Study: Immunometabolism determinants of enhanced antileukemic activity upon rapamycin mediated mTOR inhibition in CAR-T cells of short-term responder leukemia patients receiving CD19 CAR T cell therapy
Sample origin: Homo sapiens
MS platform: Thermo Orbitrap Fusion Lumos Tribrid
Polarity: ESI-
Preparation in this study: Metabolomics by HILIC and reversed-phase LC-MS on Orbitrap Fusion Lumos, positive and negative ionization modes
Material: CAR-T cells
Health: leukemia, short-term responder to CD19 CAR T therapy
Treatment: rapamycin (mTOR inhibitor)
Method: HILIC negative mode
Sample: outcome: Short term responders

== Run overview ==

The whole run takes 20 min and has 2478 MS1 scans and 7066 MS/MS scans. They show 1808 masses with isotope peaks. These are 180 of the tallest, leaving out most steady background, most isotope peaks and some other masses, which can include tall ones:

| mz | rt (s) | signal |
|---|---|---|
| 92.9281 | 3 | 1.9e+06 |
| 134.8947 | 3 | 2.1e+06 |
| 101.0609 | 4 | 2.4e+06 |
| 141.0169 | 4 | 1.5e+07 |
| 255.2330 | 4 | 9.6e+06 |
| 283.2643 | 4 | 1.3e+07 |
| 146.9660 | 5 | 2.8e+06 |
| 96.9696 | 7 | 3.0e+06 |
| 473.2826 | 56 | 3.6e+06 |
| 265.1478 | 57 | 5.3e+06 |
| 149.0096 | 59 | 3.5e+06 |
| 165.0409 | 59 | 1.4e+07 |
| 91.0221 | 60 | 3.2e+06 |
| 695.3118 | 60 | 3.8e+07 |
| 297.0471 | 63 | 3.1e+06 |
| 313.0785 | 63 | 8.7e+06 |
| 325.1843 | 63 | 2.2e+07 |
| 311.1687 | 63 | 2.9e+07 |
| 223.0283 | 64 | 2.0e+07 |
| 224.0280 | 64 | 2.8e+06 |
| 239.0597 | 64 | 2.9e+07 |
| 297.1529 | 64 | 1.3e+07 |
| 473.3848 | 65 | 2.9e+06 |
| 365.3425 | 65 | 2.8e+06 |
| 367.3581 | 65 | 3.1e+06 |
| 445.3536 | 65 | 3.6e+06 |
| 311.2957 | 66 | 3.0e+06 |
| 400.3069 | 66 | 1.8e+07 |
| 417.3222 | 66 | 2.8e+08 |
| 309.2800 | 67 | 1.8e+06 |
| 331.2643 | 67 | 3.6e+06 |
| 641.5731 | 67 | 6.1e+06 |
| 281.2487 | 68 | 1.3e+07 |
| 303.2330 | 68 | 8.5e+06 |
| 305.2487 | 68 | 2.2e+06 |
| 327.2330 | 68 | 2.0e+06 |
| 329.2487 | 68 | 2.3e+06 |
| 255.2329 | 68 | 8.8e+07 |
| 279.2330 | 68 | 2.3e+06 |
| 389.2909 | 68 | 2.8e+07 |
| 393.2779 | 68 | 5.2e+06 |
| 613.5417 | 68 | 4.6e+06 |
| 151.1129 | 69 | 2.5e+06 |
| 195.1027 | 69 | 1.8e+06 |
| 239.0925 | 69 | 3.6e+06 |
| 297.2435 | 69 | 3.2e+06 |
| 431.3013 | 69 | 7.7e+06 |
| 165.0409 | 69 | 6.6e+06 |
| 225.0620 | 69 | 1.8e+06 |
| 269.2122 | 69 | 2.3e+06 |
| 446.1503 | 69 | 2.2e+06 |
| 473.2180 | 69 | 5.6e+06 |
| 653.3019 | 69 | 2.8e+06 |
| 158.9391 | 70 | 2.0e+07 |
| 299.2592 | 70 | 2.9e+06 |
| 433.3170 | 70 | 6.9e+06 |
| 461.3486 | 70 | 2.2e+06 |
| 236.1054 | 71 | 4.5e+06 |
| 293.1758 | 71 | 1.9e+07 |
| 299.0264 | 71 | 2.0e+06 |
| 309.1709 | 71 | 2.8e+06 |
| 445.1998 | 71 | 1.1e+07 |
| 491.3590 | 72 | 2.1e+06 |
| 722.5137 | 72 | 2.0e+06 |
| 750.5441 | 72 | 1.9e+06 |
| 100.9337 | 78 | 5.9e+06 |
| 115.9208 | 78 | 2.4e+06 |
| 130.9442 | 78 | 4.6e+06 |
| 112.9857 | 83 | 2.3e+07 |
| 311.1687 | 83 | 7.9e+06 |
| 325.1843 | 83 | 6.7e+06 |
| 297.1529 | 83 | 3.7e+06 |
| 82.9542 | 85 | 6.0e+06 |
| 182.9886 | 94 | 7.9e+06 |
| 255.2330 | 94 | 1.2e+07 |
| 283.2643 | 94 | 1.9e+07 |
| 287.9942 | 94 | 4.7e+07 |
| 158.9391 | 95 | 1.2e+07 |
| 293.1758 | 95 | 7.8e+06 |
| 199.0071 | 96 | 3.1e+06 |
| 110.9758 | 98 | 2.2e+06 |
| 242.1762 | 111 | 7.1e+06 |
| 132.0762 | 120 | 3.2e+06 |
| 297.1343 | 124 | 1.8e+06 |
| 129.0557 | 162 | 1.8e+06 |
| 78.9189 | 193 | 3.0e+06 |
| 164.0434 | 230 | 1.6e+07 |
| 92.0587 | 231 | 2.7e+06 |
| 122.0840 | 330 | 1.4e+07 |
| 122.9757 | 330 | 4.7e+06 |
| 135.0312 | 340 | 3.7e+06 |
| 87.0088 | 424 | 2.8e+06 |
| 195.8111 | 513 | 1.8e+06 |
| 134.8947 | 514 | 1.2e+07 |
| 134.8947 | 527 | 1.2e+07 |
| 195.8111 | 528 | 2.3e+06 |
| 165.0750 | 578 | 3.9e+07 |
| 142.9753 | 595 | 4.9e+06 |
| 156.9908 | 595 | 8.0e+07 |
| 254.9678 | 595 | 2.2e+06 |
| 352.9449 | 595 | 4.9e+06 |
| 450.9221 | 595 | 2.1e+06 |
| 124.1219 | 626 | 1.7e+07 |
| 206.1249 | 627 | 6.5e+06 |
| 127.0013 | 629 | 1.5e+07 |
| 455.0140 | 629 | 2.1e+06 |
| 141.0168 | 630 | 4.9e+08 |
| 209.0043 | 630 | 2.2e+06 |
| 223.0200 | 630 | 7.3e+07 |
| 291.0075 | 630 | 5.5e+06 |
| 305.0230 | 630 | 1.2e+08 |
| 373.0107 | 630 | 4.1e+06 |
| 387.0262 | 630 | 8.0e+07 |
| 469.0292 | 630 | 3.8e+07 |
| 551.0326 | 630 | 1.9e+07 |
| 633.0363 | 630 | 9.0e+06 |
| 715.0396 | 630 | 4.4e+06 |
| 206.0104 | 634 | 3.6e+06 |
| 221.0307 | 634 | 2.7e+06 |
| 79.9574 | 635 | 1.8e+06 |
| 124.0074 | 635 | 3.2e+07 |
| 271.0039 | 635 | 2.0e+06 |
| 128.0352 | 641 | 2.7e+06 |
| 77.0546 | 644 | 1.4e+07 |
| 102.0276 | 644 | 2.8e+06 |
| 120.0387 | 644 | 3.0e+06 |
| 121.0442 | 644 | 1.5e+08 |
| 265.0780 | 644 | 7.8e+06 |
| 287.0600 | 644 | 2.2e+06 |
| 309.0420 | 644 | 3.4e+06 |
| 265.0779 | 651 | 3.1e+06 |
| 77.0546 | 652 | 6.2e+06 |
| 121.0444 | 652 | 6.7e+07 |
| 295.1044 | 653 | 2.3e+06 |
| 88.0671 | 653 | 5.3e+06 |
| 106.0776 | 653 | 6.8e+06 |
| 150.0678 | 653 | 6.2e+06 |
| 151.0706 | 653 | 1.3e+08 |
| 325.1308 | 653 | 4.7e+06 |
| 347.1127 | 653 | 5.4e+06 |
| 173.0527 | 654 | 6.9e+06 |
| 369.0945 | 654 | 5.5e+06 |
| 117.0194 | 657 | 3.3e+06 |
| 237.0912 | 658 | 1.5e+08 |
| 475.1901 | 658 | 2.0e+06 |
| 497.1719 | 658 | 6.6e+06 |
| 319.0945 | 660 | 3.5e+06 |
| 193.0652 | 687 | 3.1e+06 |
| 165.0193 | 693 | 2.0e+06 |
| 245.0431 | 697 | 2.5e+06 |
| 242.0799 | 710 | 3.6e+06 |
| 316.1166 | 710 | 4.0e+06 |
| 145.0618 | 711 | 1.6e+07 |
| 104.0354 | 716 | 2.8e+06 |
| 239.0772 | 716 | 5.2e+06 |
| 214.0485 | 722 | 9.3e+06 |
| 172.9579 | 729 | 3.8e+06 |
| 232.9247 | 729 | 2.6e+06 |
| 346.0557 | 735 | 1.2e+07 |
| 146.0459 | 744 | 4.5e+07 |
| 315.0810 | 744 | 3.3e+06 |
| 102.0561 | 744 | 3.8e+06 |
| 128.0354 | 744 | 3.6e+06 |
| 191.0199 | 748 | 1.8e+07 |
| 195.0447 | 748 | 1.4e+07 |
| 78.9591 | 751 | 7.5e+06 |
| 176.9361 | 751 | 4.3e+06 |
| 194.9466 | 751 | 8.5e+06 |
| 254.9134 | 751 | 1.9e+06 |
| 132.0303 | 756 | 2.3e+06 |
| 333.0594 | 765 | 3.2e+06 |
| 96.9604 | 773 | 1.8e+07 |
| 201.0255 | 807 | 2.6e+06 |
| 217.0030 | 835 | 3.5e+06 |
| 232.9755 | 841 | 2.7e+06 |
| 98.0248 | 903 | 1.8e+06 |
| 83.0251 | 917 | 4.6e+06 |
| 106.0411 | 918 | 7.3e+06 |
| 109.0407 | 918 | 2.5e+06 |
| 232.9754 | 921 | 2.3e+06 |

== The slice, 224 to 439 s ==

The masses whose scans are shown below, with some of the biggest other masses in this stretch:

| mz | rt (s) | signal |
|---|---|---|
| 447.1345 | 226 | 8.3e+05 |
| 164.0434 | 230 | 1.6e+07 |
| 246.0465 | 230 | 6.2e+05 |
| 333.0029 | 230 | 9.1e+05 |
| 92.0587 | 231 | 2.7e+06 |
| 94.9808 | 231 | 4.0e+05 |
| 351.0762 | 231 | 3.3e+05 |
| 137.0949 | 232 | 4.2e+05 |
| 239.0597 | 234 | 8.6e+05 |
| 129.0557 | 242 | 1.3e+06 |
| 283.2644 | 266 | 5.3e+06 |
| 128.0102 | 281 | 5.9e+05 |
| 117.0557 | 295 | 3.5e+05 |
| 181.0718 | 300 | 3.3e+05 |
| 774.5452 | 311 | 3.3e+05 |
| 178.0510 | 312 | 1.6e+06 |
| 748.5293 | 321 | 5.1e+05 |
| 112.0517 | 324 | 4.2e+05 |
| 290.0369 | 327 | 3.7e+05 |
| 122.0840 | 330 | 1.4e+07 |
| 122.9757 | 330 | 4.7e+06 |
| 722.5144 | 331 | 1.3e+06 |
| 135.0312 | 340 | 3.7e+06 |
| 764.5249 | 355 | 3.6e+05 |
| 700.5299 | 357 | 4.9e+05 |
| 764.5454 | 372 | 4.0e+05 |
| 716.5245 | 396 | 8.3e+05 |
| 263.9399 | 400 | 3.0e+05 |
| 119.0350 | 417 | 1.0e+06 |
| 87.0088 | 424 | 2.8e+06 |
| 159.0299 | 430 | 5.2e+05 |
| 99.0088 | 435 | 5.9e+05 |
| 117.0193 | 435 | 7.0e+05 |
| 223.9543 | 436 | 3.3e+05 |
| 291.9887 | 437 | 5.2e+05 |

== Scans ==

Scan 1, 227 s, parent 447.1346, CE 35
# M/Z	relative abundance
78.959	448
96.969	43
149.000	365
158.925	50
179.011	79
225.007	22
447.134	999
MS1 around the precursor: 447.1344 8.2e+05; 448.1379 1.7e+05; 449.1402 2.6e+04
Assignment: Tentative composition C19H29O8P2-.
Possible structures for C19H30O8P2 [M-H]- (probability):
47% CC(C)(C)c1ccc(OP2(=O)OCC3(COP(=O)(O)OC3)CO2)c(C(C)(C)C)c1
53% something else
Peaks:
447.134 = C19H29O8P2- precursor
225.007 = C6H11O5P2-
179.011 = C5H8O5P-
149.000 = C4H6O4P-
96.969 = H2O4P-
78.959 = O3P-

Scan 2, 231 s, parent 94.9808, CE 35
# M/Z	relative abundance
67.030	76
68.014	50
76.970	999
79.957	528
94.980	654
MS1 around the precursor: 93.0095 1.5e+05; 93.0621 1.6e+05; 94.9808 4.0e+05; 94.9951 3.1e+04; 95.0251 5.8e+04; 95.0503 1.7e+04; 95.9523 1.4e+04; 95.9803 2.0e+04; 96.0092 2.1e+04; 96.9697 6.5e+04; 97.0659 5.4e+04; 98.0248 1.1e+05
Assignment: Tentative composition CH3O3S-. Possibly formed in the source.
Peaks:
94.980 = CH3O3S- precursor
76.970 = CHO2S- loss of H2O

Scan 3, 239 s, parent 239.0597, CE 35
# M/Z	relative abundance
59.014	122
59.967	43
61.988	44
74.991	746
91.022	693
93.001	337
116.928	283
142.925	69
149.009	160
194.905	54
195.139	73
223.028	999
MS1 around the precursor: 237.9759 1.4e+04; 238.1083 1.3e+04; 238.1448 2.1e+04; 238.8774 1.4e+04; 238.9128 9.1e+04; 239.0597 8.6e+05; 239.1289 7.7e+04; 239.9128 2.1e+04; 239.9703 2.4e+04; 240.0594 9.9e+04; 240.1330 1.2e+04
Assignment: Likely formula C6H12O4S ([M+CH3COO]-, ion C8H15O6S-). This ion alone may not settle the call.
Peaks:
223.028 = C7H11O6S- loss of CH4
149.009 = C4H5O6- loss of C4H10S
93.001 = C2H5O2S-
91.022 = C3H7OS-
74.991 = C2H3OS-
59.014 = C2H3O2-

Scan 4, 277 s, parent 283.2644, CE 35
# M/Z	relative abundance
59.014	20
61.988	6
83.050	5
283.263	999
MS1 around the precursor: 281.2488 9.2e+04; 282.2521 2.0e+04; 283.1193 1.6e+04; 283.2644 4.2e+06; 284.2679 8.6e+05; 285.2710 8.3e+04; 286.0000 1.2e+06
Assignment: Composition C18H35O2-; not identified further.
Peaks:
283.263 = C18H35O2- precursor
83.050 = C5H7O-
59.014 = C2H3O2-

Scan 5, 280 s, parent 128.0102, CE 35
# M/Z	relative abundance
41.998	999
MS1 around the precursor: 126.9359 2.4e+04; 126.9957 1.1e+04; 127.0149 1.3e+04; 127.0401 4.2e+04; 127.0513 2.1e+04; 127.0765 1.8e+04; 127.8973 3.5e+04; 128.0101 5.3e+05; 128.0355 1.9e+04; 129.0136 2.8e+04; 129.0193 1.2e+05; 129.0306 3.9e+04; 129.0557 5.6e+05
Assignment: Composition C3H2N3O3-; not identified further.
Peaks:
41.998 = CNO- loss of C2H2N2O2

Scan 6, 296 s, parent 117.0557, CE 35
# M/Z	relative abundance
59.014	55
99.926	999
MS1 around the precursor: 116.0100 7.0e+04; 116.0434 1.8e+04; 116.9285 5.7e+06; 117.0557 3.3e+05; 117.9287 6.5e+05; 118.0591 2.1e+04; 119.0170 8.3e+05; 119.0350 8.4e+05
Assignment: Likely formula C5H10O3 ([M-H]-, ion C5H9O3-). Some main peaks are unassigned, so the spectrum may be mixed. The spectrum may be mixed.

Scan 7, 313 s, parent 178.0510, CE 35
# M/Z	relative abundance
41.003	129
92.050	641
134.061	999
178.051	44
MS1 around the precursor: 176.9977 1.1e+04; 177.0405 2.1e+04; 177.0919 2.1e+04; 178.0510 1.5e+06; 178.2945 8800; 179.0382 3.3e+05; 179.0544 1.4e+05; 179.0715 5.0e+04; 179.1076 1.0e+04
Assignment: Likely formula C9H9NO3 ([M-H]-, ion C9H8NO3-).
Possible structures for C9H9NO3 [M-H]- (probability):
46% N-Acetylanthranilic acid, CC(=O)Nc1ccccc1C(=O)O
19% 4-Acetamidobenzoic acid, CC(=O)Nc1ccc(C(=O)O)cc1
35% something else
Peaks:
178.051 = C9H8NO3- precursor
134.061 = C8H8NO- loss of CO2
92.050 = C6H6N- loss of C3H2O3
41.003 = C2HO-

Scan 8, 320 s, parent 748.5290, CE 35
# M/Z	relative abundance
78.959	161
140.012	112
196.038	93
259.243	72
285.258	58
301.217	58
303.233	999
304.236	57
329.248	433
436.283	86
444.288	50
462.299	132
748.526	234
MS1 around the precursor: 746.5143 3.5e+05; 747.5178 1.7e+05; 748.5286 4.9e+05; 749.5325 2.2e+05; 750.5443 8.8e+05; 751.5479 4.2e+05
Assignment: Likely formula C43H76NO7P ([M-H]-, ion C43H75NO7P-). Likely class: Glycerophospholipids.
Peaks:
748.526 = C43H75NO7P- precursor
462.299 = C23H45NO6P-
444.288 = C23H43NO5P-
436.283 = C21H43NO6P-
329.248 = C22H33O2-
303.233 = C20H31O2-
301.217 = C20H29O2-
285.258 = C21H33-
259.243 = C19H31-
196.038 = C5H11NO5P-
140.012 = C2H7NO4P-
78.959 = O3P-

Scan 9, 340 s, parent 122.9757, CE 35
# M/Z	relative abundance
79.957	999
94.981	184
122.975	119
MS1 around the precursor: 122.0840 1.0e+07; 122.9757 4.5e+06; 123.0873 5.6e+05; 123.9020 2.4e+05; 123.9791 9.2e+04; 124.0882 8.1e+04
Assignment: Likely formula C2H4O4S ([M-H]-, ion C2H3O4S-). Likely class: Organic sulfonic acids and derivatives.
Possible structures for C2H4O4S [M-H]- (probability):
48% Sulfoacetaldehyde, O=CCS(=O)(=O)O
4% oxirane-2-sulfonic acid, O=S(=O)(O)C1CO1
48% something else
Peaks:
122.975 = C2H3O4S- precursor
94.981 = CH3O3S- loss of CO

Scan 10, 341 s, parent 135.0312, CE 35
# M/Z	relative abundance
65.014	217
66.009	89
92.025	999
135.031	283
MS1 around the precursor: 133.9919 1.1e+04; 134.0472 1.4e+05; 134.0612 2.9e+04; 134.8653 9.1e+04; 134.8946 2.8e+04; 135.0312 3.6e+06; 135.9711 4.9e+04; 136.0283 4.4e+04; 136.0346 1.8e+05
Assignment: Composition C5H3N4O-; not identified further.
Peaks:
135.031 = C5H3N4O- precursor
92.025 = C4H2N3- loss of HNCO
65.014 = C3HN2- loss of C2H2N2O

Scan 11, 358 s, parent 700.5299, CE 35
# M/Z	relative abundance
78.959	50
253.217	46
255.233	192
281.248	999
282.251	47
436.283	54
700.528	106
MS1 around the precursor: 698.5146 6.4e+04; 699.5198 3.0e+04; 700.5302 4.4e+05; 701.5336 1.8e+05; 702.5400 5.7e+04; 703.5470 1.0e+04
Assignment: Likely formula C39H76NO7P ([M-H]-, ion C39H75NO7P-).
Peaks:
700.528 = C39H75NO7P- precursor
436.283 = C21H43NO6P-
281.248 = C18H33O2-
255.233 = C16H31O2-
253.217 = C16H29O2-
78.959 = O3P-

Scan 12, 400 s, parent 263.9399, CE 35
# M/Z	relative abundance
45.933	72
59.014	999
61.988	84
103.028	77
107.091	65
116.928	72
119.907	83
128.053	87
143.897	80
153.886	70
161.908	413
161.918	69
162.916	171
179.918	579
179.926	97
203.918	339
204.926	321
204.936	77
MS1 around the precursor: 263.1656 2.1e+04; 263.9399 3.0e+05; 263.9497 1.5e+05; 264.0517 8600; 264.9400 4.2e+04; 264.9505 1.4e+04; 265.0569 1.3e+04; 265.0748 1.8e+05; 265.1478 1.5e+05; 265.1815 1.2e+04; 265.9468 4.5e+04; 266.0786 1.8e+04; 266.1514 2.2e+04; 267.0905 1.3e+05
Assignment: Likely inorganic or metal-containing ion.

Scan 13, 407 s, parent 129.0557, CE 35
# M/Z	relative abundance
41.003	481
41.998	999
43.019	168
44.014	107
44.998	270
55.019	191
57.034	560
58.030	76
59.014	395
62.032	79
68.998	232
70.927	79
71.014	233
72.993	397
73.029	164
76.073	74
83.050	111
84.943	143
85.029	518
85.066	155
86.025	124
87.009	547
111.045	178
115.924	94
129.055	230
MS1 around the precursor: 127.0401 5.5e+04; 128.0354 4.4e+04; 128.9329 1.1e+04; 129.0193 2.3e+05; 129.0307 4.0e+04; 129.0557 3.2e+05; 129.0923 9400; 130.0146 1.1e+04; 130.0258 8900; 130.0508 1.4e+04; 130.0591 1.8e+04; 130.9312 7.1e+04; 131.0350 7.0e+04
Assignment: Composition C6H9O3-; not identified further.
Peaks:
129.055 = C6H9O3- precursor
111.045 = C6H7O2- loss of H2O
87.009 = C3H3O3- loss of C3H6
85.066 = C5H9O- loss of CO2
85.029 = C4H5O2- loss of C2H4O
83.050 = C5H7O- loss of CH2O2
73.029 = C3H5O2- loss of C3H4O
72.993 = C2HO3- loss of C4H8
71.014 = C3H3O2- loss of C3H6O
68.998 = C3HO2- loss of C3H8O
59.014 = C2H3O2- loss of C4H6O
57.034 = C3H5O- loss of C3H4O2
55.019 = C3H3O- loss of C3H6O2
44.998 = CHO2- loss of C5H8O
43.019 = C2H3O- loss of C4H6O2
41.003 = C2HO- loss of C4H8O2

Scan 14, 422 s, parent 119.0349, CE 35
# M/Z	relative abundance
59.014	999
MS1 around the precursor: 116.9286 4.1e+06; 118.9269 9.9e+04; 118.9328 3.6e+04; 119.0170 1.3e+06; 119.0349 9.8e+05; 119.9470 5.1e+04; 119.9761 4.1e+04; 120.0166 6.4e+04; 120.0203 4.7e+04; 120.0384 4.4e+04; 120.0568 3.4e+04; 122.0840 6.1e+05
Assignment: Composition C4H7O4-; not identified further. This ion alone may not settle the call. The spectrum may be mixed.
Peaks:
59.014 = C2H3O2- loss of C2H4O2

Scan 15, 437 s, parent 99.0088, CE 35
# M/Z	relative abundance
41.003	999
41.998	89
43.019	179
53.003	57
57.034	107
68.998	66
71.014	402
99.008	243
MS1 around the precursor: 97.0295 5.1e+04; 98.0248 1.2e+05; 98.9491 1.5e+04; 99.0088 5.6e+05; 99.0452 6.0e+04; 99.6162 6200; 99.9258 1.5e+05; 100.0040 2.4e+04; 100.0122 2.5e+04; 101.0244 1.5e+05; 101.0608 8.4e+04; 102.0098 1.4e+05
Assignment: Composition C4H3O3-; not identified further.
Peaks:
99.008 = C4H3O3- precursor
71.014 = C3H3O2- loss of CO
68.998 = C3HO2- loss of CH2O
53.003 = C3HO- loss of CH2O2
43.019 = C2H3O- loss of C2O2
41.003 = C2HO- loss of C2H2O2

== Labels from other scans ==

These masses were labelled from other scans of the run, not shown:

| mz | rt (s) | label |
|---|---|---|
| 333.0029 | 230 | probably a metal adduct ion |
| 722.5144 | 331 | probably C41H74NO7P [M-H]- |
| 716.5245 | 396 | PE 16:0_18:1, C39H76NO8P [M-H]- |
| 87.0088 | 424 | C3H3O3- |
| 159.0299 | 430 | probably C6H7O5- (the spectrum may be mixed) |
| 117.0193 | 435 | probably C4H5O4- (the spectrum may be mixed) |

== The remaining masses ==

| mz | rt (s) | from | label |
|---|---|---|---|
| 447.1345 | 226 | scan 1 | tentatively C19H29O8P2- |
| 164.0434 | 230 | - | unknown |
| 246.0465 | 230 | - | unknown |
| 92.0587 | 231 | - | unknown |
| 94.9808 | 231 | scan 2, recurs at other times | tentatively CH3O3S- (perhaps background, or a peak's tail) |
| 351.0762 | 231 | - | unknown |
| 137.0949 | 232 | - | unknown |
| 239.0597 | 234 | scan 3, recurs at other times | probably C6H12O4S [M+CH3COO]- (perhaps background, or a peak's tail) |
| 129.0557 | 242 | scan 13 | C6H9O3- |
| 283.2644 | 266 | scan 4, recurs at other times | C18H35O2- (perhaps background, or a peak's tail) |
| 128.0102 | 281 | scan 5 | C3H2N3O3- |
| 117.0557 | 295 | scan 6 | probably C5H10O3 [M-H]- (the spectrum may be mixed) |
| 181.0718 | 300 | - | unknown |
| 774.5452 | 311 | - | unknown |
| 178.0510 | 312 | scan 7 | probably C9H9NO3 [M-H]- |
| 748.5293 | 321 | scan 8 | probably C43H76NO7P [M-H]- |
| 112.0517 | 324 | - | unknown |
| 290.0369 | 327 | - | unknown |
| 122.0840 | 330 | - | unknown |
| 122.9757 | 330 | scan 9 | probably C2H4O4S [M-H]- |
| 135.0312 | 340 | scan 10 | C5H3N4O- |
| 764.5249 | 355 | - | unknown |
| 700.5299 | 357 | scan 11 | probably C39H76NO7P [M-H]- |
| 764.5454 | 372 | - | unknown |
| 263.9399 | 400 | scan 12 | probably an inorganic or metal-containing ion |
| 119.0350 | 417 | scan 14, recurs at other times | probably C4H7O4- (the spectrum may be mixed) (perhaps background, or a peak's tail) |
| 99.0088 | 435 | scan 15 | C4H3O3- |
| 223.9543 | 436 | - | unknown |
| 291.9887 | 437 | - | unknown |